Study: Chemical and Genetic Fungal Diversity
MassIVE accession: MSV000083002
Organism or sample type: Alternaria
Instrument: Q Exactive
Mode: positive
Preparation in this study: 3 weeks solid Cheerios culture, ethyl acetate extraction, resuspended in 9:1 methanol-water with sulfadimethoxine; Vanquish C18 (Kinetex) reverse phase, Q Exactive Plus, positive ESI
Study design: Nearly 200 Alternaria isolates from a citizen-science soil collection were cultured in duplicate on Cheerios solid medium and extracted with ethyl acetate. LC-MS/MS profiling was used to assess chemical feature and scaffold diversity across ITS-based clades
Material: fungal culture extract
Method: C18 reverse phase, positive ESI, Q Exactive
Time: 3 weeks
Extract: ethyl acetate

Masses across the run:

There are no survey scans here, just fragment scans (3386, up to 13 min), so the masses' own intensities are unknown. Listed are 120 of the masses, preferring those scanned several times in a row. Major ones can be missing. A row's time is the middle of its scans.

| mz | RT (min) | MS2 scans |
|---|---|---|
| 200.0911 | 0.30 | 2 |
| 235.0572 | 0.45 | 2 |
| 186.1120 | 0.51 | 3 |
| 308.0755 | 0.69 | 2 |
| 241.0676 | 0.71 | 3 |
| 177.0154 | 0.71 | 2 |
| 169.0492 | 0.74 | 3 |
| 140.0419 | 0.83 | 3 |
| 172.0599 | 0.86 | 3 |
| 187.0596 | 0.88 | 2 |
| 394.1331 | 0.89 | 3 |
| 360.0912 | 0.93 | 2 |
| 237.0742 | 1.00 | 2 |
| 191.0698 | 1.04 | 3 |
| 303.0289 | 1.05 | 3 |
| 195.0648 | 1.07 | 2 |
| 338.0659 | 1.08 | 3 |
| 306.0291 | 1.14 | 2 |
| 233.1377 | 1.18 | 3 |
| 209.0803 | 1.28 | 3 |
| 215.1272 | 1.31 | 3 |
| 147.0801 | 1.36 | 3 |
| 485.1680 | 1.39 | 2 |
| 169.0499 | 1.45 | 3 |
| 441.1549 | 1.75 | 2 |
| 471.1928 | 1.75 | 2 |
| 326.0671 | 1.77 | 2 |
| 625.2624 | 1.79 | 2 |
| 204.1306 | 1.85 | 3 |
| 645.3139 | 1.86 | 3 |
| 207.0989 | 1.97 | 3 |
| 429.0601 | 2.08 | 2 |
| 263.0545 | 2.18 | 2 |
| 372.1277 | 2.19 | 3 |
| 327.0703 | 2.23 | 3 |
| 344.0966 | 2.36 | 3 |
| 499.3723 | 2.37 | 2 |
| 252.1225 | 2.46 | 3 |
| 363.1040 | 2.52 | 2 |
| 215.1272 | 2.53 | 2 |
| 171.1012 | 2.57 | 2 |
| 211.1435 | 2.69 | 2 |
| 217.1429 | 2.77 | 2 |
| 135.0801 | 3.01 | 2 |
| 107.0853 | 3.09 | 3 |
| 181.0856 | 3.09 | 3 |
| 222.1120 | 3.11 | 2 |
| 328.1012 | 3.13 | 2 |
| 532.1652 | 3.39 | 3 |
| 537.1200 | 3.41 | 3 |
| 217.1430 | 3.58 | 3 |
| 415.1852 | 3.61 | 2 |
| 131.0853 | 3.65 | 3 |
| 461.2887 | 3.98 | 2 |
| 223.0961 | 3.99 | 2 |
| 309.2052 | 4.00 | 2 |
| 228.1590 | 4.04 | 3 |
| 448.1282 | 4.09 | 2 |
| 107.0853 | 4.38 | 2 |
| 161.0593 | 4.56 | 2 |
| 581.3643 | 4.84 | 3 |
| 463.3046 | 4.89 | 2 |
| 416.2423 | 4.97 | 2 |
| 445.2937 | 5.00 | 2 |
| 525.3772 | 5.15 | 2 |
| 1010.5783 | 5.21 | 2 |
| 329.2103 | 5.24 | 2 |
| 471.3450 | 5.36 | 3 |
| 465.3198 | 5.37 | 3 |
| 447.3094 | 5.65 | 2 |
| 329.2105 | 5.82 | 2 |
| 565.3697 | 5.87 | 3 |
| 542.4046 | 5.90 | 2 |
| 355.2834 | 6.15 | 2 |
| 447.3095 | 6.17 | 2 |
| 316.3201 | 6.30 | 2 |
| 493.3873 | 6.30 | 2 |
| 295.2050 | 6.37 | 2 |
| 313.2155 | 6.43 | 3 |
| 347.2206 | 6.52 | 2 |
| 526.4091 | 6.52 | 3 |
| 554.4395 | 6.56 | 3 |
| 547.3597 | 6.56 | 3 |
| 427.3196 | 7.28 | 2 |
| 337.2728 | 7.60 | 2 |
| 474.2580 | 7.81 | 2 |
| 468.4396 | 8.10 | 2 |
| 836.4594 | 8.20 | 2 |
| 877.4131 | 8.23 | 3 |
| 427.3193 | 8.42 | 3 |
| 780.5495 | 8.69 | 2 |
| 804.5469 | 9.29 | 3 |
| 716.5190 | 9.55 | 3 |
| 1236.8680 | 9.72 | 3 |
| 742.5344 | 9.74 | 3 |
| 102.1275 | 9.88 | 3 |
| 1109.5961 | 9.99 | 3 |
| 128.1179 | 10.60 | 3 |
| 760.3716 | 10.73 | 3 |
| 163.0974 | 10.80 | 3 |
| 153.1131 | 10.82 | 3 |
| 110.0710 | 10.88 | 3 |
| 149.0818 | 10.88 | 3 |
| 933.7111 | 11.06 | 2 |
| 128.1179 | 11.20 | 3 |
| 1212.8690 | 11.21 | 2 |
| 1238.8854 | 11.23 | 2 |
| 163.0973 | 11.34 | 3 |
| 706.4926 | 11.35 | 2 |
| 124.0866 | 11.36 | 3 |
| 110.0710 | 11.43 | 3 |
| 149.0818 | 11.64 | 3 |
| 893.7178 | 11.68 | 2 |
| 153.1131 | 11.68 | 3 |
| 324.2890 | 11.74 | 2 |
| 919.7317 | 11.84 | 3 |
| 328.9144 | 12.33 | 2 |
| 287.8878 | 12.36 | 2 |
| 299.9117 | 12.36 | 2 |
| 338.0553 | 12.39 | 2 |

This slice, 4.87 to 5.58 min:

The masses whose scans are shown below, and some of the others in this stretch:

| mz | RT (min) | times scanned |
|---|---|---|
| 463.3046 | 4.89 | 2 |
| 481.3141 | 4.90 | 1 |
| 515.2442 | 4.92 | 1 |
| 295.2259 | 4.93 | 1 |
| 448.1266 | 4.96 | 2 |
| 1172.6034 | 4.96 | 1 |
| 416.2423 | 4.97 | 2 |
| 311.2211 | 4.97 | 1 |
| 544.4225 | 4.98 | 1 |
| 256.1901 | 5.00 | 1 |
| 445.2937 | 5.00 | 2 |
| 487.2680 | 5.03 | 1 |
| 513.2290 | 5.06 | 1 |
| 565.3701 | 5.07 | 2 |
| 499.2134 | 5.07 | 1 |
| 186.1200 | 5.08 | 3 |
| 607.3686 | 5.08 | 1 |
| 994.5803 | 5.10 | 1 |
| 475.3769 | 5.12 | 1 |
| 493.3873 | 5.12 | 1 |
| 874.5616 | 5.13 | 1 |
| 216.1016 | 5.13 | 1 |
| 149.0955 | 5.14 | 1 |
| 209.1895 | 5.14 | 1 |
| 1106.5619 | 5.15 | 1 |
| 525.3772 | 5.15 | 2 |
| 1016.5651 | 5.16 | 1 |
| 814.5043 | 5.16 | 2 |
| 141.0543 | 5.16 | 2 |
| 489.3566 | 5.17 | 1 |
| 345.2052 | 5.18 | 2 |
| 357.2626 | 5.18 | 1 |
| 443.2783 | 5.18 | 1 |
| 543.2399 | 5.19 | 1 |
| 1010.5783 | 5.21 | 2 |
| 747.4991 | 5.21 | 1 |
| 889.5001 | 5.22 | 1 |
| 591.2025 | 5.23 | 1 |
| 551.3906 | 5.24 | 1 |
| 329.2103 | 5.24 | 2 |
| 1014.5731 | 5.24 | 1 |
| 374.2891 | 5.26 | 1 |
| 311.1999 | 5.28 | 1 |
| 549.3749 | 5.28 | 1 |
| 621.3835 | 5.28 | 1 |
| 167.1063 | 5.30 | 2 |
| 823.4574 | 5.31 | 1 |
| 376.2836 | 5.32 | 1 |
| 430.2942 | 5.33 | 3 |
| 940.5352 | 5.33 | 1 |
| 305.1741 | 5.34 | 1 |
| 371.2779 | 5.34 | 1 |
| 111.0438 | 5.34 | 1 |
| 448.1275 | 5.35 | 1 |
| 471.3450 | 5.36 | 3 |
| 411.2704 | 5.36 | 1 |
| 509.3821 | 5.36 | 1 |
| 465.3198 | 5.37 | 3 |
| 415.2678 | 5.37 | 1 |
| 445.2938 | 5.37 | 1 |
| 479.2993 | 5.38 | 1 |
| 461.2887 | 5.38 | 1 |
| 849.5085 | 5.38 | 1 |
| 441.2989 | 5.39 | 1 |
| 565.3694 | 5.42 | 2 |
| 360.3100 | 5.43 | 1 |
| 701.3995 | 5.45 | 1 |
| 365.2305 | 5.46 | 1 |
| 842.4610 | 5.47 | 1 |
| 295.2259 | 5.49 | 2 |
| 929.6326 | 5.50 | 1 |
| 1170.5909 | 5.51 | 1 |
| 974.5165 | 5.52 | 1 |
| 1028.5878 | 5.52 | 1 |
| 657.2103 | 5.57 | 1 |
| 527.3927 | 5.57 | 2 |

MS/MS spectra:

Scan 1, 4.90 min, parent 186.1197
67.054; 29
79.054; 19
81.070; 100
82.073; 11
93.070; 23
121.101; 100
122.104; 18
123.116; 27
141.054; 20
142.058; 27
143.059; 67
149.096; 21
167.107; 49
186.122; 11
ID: Likely formula C10H16O3 ([M+H]+, ion C10H17O3+). What was isolated is the M+1 isotope of that ion. Estimated probability 0.87.

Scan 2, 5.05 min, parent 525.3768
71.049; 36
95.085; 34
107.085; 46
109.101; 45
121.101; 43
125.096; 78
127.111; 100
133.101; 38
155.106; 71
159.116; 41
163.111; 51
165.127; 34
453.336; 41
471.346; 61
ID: Level 4: C30H52O7 | [M+H]+.
Peaks: 71.049 C4H7O+; 95.085 C7H11+; 107.085 C8H11+; 109.101 C8H13+; 125.096 C8H13O+; 127.111 C8H15O+; 133.101 C10H13+; 155.106 C9H15O2+; 159.116 C12H15+; 163.111 C11H15O+; 165.127 C11H17O+; 453.336 C30H45O3+; 471.346 C30H47O4+ loss of 3 H2O

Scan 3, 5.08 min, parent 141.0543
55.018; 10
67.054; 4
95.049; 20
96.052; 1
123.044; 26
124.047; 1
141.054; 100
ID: The ion is C7H9O3+. Estimated probability 1.00.
Peaks: 55.018 C3H3O+ loss of C4H6O2; 67.054 C5H7+ loss of C2H2O3; 95.049 C6H7O+ loss of CH2O2; 123.044 C7H7O2+ loss of H2O; 141.054 precursor

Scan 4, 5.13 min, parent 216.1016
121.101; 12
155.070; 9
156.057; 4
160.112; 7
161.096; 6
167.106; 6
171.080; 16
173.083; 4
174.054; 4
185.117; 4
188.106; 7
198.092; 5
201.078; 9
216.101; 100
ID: Best ion formula, uncertain: C13H14NO2+. Estimated probability 0.78.
Peaks: 156.057 C11H8O+•; 160.112 C11H14N+ loss of C2O2; 161.096 C11H13O+ loss of C2HNO; 171.080 C12H11O+ loss of CH3NO; 174.054 C10H8NO2+ loss of C3H6; 188.106 C12H14NO+ loss of CO; 198.092 C13H12NO+ loss of H2O; 201.078 C12H11NO2+•; 216.101 precursor

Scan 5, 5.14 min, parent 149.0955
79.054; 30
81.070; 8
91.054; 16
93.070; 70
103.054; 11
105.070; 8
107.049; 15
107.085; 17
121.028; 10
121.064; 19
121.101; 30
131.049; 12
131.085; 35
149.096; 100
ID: The ion is C10H13O+. Estimated probability 1.00.
Peaks: 79.054 C6H7+ loss of C4H6O; 81.070 C6H9+ loss of C4H4O; 91.054 C7H7+ loss of C3H6O; 93.070 C7H9+ loss of C3H4O; 103.054 C8H7+ loss of C2H6O; 105.070 C8H9+ loss of C2H4O; 107.049 C7H7O+ loss of C3H6; 107.085 C8H11+ loss of C2H2O; 121.064 C8H9O+ loss of C2H4; 131.085 C10H11+ loss of H2O; 149.096 precursor

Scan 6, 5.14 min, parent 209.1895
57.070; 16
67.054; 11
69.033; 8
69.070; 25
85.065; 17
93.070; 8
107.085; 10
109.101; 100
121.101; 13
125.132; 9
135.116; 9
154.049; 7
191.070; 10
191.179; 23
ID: The ion is C14H25O+. Estimated probability 1.00.
Peaks: 57.070 C4H9+; 67.054 C5H7+; 69.033 C4H5O+; 69.070 C5H9+; 85.065 C5H9O+; 93.070 C7H9+; 107.085 C8H11+; 109.101 C8H13+; 125.132 C9H17+ loss of C5H8O; 135.116 C10H15+ loss of C4H10O; 191.179 C14H23+ loss of H2O

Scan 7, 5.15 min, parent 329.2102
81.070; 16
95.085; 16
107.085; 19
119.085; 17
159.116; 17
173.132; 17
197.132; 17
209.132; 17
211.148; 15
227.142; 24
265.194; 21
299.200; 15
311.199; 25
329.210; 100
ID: The ion is C21H29O3+. Estimated probability 1.00.
Peaks: 81.070 C6H9+; 95.085 C7H11+; 107.085 C8H11+; 119.085 C9H11+; 159.116 C12H15+; 173.132 C13H17+; 197.132 C15H17+; 209.132 C16H17+; 211.148 C16H19+; 227.142 C16H19O+; 265.194 C20H25+ loss of CH2O2 + H2O; 299.200 C20H27O2+ loss of CH2O; 311.199 C21H27O2+ loss of H2O; 329.210 precursor

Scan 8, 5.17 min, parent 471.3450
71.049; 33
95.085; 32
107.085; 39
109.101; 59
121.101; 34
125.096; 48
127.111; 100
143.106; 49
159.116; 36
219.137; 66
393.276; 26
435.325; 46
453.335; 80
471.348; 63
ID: The ion is C30H47O4+. Estimated probability 1.00.
Peaks: 71.049 C4H7O+; 95.085 C7H11+; 107.085 C8H11+; 109.101 C8H13+; 125.096 C8H13O+; 127.111 C8H15O+; 143.106 C8H15O2+; 159.116 C12H15+; 219.137 C14H19O2+; 435.325 C30H43O2+ loss of 2 H2O; 453.335 C30H45O3+ loss of H2O; 471.348 precursor

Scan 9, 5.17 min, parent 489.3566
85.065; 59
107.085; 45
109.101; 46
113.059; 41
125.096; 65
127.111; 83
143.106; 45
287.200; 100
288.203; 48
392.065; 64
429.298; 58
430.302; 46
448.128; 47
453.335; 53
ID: The ion is C30H49O5+. Estimated probability 0.99.
Peaks: 85.065 C5H9O+; 107.085 C8H11+; 109.101 C8H13+; 113.059 C6H9O2+; 125.096 C8H13O+; 127.111 C8H15O+; 143.106 C8H15O2+; 287.200 C19H27O2+; 429.298 C27H41O4+ loss of C3H8O; 453.335 C30H45O3+ loss of 2 H2O

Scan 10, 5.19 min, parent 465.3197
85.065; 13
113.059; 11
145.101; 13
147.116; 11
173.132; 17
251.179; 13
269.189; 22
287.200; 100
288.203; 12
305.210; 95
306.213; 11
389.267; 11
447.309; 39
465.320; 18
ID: The ion is C27H45O6+. Estimated probability 1.00. Class: Steroids and steroid derivatives.
Peaks: 85.065 C5H9O+; 113.059 C6H9O2+; 145.101 C11H13+; 147.116 C11H15+; 173.132 C13H17+; 251.179 C19H23+; 287.200 C19H27O2+; 305.210 C19H29O3+; 389.267 C24H37O4+ loss of C3H8O2; 447.309 C27H43O5+ loss of H2O; 465.320 precursor

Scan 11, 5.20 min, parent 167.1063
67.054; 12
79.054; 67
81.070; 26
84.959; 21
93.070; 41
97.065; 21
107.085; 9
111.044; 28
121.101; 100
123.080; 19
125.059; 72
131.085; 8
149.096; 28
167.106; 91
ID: The ion is C10H15O2+. Estimated probability 1.00.
Peaks: 67.054 C5H7+; 79.054 C6H7+ loss of C4H8O2; 81.070 C6H9+ loss of C4H6O2; 93.070 C7H9+ loss of C3H6O2; 97.065 C6H9O+ loss of C4H6O; 107.085 C8H11+ loss of C2H4O2; 111.044 C6H7O2+ loss of C4H8; 123.080 C8H11O+ loss of C2H4O; 125.059 C7H9O2+ loss of C3H6; 131.085 C10H11+ loss of 2 H2O; 149.096 C10H13O+ loss of H2O; 167.106 precursor

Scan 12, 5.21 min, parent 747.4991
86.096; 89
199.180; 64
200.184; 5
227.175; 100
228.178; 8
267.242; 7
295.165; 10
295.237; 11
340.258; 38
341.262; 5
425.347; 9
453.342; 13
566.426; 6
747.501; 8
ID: Likely formula C39H66N6O8 ([M+H]+, ion C39H67N6O8+). Estimated probability 0.99. Class: Polypeptides.
Peaks: 86.096 C5H12N+; 199.180 C11H23N2O+; 227.175 C12H23N2O2+; 267.242 C16H31N2O+; 295.165 C15H23N2O4+; 295.237 C17H31N2O2+; 340.258 C18H34N3O3+; 425.347 C23H45N4O3+; 566.426 C30H56N5O5+; 747.501 precursor

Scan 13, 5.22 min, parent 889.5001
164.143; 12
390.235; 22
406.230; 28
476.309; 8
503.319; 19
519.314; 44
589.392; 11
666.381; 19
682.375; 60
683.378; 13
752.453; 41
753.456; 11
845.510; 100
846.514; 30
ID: Mass differences fit CO2 to 845.510. Fragments with one fitting formula: 164.143 C11H18N+. No confident formula. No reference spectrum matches.

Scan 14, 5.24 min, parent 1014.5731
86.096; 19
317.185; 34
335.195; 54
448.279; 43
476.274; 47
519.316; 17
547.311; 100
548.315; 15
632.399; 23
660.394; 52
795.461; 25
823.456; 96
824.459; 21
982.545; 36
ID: Mass differences fit CH4O to 982.545. Fragments with one fitting formula: 86.096 C5H12N+. Commonly read as 86.096 (leucine or isoleucine immonium), though other structures fit. No confident formula. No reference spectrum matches.

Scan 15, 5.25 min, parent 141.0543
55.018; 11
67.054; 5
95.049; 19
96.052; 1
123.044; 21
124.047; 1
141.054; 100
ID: The ion is C7H9O3+. Estimated probability 1.00.
Peaks: 55.018 C3H3O+ loss of C4H6O2; 67.054 C5H7+ loss of C2H2O3; 95.049 C6H7O+ loss of CH2O2; 123.044 C7H7O2+ loss of H2O; 141.054 precursor

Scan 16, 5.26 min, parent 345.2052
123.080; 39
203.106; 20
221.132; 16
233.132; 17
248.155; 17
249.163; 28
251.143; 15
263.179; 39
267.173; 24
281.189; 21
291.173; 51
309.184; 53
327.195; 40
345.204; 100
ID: The ion is C21H29O4+. Estimated probability 1.00. Class: Steroids and steroid derivatives.
Peaks: 123.080 C8H11O+; 203.106 C13H15O2+; 233.132 C18H17+; 248.155 C19H20+•; 249.163 C19H21+; 251.143 C18H19O+; 263.179 C20H23+; 267.173 C19H23O+ loss of C2H6O3; 281.189 C20H25O+ loss of CH2O2 + H2O; 291.173 C21H23O+ loss of 3 H2O; 309.184 C21H25O2+ loss of 2 H2O; 327.195 C21H27O3+ loss of H2O; 345.204 precursor

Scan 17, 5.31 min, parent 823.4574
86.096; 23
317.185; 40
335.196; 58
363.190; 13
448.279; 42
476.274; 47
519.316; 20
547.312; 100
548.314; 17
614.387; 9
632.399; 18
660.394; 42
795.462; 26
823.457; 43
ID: Best ion formula, uncertain: C43H63N6O10+. Estimated probability 0.67. Class: Peptidomimetics.
Peaks: 86.096 C5H12N+; 317.185 C18H25N2O3+; 335.196 C18H27N2O4+; 363.190 C19H27N2O5+; 448.279 C24H38N3O5+; 476.274 C25H38N3O6+; 547.312 C28H43N4O7+; 632.399 C33H54N5O7+; 660.394 C34H54N5O8+; 795.462 C42H63N6O9+ loss of CO; 823.457 precursor

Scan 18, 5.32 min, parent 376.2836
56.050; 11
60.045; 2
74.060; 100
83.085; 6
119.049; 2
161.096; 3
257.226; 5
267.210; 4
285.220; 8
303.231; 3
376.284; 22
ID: The ion is C23H38NO3+. Estimated probability 0.92.
Peaks: 56.050 C3H6N+; 74.060 C3H8NO+; 83.085 C6H11+; 257.226 C19H29+; 285.220 C20H29O+ loss of C3H9NO2; 376.284 precursor

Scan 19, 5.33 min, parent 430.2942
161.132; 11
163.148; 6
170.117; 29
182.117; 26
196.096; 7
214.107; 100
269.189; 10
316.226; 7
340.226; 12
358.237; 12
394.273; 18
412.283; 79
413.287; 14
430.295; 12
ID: Level 2: C26H39NO4 | [M+H]+ | CCC(C)c1c(O)c(C(=O)C2C3C(C)CC(C)CC3C=CC2C2(C)OC2C)c(O)n1C.
Peaks: 161.132 C12H17+; 163.148 C12H19+; 170.117 C9H16NO2+; 182.117 C10H16NO2+; 196.096 C10H14NO3+; 214.107 C10H16NO4+; 316.226 C20H30NO2+; 340.226 C22H30NO2+ loss of C4H10O2; 358.237 C22H32NO3+ loss of C4H8O; 394.273 C26H36NO2+ loss of 2 H2O; 412.283 C26H38NO3+ loss of H2O; 430.295 precursor

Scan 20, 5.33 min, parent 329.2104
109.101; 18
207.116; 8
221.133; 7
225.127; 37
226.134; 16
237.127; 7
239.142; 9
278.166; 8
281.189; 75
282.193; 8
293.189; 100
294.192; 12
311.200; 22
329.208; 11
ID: The ion is C21H29O3+. Estimated probability 0.99.
Peaks: 109.101 C8H13+; 225.127 C16H17O+; 226.134 C16H18O+•; 239.142 C17H19O+ loss of C4H10O2; 281.189 C20H25O+ loss of CH4O2; 293.189 C21H25O+ loss of 2 H2O; 311.200 C21H27O2+ loss of H2O; 329.208 precursor

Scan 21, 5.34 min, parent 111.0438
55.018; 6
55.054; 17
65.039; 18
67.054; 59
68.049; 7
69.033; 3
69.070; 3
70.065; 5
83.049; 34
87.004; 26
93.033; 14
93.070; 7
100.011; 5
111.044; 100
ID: The ion is C6H7O2+. Estimated probability 1.00.
Peaks: 55.018 C3H3O+ loss of C3H4O; 55.054 C4H7+ loss of C2O2; 65.039 C5H5+ loss of CH2O2; 67.054 C5H7+ loss of CO2; 69.033 C4H5O+ loss of C2H2O; 83.049 C5H7O+ loss of CO; 93.033 C6H5O+ loss of H2O; 111.044 precursor

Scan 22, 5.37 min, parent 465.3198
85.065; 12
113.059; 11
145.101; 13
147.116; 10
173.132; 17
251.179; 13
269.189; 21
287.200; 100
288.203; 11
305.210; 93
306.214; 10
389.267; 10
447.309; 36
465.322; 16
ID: The ion is C27H45O6+. Estimated probability 1.00. Class: Steroids and steroid derivatives.
Peaks: 85.065 C5H9O+; 113.059 C6H9O2+; 145.101 C11H13+; 147.116 C11H15+; 173.132 C13H17+; 251.179 C19H23+; 287.200 C19H27O2+; 305.210 C19H29O3+; 389.267 C24H37O4+ loss of C3H8O2; 447.309 C27H43O5+ loss of H2O; 465.322 precursor

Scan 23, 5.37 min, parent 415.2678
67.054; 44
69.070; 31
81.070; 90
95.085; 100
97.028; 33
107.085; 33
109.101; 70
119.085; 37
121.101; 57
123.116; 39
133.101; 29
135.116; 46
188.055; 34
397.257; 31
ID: Likely formula C22H38O7 ([M+H]+, ion C22H39O7+). Estimated probability 0.80.
Peaks: 67.054 C5H7+; 69.070 C5H9+; 81.070 C6H9+; 95.085 C7H11+; 97.028 C5H5O2+; 107.085 C8H11+; 109.101 C8H13+; 119.085 C9H11+; 123.116 C9H15+; 133.101 C10H13+; 135.116 C10H15+; 397.257 C22H37O6+ loss of H2O

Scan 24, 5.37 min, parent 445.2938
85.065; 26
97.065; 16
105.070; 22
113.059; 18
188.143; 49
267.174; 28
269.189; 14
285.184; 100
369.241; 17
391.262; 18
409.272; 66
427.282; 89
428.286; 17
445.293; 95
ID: The ion is C27H41O5+. Estimated probability 1.00.
Peaks: 85.065 C5H9O+; 97.065 C6H9O+; 105.070 C8H9+; 113.059 C6H9O2+; 267.174 C19H23O+; 269.189 C19H25O+; 285.184 C19H25O2+; 369.241 C24H33O3+ loss of C3H8O2; 391.262 C27H35O2+ loss of 3 H2O; 409.272 C27H37O3+ loss of 2 H2O; 427.282 C27H39O4+ loss of H2O; 445.293 precursor

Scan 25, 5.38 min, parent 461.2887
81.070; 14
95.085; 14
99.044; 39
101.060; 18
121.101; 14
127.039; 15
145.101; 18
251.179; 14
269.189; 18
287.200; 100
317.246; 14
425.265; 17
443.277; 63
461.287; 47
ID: The ion is C27H41O6+. Estimated probability 1.00.
Peaks: 81.070 C6H9+; 95.085 C7H11+; 99.044 C5H7O2+; 101.060 C5H9O2+; 127.039 C6H7O3+; 145.101 C11H13+; 251.179 C19H23+; 269.189 C19H25O+; 287.200 C19H27O2+; 317.246 C21H33O2+; 443.277 C27H39O5+ loss of H2O; 461.287 precursor

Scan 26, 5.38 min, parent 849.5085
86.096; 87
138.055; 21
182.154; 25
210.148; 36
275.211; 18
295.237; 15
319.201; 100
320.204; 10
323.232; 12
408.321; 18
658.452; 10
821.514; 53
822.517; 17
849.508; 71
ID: Mass differences fit CO to 821.514. Fragments with one fitting formula: 138.055 C7H8NO2+, 86.096 C5H12N+. Commonly read as 86.096 (leucine or isoleucine immonium), though other structures fit. No confident formula. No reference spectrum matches.

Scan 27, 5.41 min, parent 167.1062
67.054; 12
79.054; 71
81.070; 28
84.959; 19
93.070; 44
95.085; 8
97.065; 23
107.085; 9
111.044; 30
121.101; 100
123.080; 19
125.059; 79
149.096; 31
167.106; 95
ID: The ion is C10H15O2+. Estimated probability 1.00.
Peaks: 67.054 C5H7+; 79.054 C6H7+ loss of C4H8O2; 81.070 C6H9+ loss of C4H6O2; 93.070 C7H9+ loss of C3H6O2; 95.085 C7H11+ loss of C3H4O2; 97.065 C6H9O+ loss of C4H6O; 107.085 C8H11+ loss of C2H4O2; 111.044 C6H7O2+ loss of C4H8; 123.080 C8H11O+ loss of C2H4O; 125.059 C7H9O2+ loss of C3H6; 149.096 C10H13O+ loss of H2O; 167.106 precursor

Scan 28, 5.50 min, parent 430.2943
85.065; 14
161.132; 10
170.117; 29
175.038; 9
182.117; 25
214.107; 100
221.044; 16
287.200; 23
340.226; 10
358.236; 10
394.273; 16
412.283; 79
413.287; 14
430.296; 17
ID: C26H39NO4, [M+H]+: CCC(C)c1c(O)c(C(=O)C2C3C(C)CC(C)CC3C=CC2C2(C)OC2C)c(O)n1C or an isomer (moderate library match).
Peaks: 161.132 C12H17+; 170.117 C9H16NO2+; 182.117 C10H16NO2+; 214.107 C10H16NO4+; 340.226 C22H30NO2+ loss of C4H10O2; 358.236 C22H32NO3+ loss of C4H8O; 394.273 C26H36NO2+ loss of 2 H2O; 412.283 C26H38NO3+ loss of H2O; 430.296 precursor

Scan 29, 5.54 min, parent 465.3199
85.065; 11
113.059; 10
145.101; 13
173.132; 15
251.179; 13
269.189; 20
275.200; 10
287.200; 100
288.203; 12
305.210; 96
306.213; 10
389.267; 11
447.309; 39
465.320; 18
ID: The ion is C27H45O6+. Estimated probability 1.00. Class: Steroids and steroid derivatives.
Peaks: 85.065 C5H9O+; 113.059 C6H9O2+; 145.101 C11H13+; 173.132 C13H17+; 251.179 C19H23+; 275.200 C18H27O2+; 287.200 C19H27O2+; 305.210 C19H29O3+; 389.267 C24H37O4+ loss of C3H8O2; 447.309 C27H43O5+ loss of H2O; 465.320 precursor

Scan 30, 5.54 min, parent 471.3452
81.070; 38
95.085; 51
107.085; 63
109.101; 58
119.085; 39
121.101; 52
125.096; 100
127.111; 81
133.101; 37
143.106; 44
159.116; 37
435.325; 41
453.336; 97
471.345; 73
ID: The ion is C30H47O4+. Estimated probability 1.00.
Peaks: 81.070 C6H9+; 95.085 C7H11+; 107.085 C8H11+; 109.101 C8H13+; 119.085 C9H11+; 125.096 C8H13O+; 127.111 C8H15O+; 133.101 C10H13+; 143.106 C8H15O2+; 159.116 C12H15+; 435.325 C30H43O2+ loss of 2 H2O; 453.336 C30H45O3+ loss of H2O; 471.345 precursor

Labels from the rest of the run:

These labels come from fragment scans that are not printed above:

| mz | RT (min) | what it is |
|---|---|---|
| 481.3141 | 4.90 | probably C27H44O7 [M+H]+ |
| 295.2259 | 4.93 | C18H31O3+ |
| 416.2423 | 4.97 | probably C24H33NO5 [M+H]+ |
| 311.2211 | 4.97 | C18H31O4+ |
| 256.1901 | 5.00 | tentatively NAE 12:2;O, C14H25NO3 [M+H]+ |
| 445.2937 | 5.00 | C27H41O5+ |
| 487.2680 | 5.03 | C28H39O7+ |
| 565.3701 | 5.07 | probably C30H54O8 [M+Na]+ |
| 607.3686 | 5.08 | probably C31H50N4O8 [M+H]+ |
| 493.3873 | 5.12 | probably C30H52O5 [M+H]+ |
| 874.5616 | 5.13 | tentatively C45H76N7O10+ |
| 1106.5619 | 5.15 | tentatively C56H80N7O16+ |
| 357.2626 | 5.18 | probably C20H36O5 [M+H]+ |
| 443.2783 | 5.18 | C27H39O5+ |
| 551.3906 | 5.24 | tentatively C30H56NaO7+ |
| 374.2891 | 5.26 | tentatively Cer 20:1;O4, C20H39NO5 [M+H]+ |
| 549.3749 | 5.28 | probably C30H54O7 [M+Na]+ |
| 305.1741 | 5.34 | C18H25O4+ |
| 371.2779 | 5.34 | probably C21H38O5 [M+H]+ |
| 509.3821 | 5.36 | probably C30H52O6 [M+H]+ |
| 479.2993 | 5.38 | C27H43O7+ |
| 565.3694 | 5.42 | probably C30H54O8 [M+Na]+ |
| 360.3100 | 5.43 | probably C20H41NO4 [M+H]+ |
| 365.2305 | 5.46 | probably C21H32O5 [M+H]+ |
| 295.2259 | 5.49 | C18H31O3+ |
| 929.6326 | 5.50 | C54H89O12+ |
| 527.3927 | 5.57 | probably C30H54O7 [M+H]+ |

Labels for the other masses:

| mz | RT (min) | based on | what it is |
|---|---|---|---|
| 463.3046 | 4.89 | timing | probably [M+H-H2O]+ of the molecule that gives 481.3141 (C27H44O7) |
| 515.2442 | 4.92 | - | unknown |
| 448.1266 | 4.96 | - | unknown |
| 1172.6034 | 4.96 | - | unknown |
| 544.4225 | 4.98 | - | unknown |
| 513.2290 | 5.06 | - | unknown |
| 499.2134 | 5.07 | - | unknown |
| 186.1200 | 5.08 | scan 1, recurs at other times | perhaps an isotope peak of C10H17O3+ (perhaps background, or a peak's tail) |
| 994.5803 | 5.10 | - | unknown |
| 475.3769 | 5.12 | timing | probably [M+H-H2O]+ of the molecule that gives 493.3873 (C30H52O5) |
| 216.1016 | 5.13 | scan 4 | tentatively C13H14NO2+ |
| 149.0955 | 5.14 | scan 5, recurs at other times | C10H13O+ (perhaps background, or a peak's tail) |
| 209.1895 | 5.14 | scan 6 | C14H25O+ |
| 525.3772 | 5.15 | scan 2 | probably C30H52O7 [M+H]+ |
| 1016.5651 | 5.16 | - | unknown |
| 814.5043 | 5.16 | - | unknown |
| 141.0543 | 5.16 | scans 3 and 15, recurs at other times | C7H9O3+ (perhaps background, or a peak's tail) |
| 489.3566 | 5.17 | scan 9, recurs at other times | C30H49O5+ (perhaps background, or a peak's tail) |
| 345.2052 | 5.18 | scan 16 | C21H29O4+ |
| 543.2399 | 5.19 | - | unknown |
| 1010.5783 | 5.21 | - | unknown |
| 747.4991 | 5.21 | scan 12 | probably C39H66N6O8 [M+H]+ |
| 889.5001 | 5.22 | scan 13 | unknown |
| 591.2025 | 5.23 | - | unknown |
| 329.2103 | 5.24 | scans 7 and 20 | C21H29O3+ |
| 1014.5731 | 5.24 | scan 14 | unknown |
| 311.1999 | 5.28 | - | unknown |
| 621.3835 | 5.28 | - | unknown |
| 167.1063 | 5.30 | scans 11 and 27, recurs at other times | C10H15O2+ (perhaps background, or a peak's tail) |
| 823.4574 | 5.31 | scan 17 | tentatively C43H63N6O10+ |
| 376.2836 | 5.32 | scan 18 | C23H38NO3+ |
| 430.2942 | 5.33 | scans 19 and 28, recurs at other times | putatively CCC(C)c1c(O)c(C(=O)C2C3C(C)CC(C)CC3C=CC2C2(C)OC2C)c(O)n1C, C26H39NO4 [M+H]+ (perhaps background, or a peak's tail) |
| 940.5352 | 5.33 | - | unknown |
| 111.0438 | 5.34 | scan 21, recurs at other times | C6H7O2+ (perhaps background, or a peak's tail) |
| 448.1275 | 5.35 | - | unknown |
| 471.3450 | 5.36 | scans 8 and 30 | C30H47O4+ |
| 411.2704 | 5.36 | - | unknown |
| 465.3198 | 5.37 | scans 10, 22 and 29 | C27H45O6+ |
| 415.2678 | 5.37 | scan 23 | probably C22H38O7 [M+H]+ |
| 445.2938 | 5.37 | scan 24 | C27H41O5+ |
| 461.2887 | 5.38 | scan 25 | C27H41O6+ |
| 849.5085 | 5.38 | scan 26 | unknown |
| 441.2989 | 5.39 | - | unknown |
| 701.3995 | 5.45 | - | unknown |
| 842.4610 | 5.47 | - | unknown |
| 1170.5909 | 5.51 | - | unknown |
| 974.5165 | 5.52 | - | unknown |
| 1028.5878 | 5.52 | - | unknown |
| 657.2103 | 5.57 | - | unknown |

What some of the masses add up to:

- At 4.90 min, 2 masses probably come from one molecule, C27H44O7: 481.3141 [M+H]+ and 463.3046 [M+H-H2O]+.
- At 5.12 min, 2 masses probably come from one molecule, C30H52O5: 493.3873 [M+H]+ and 475.3769 [M+H-H2O]+.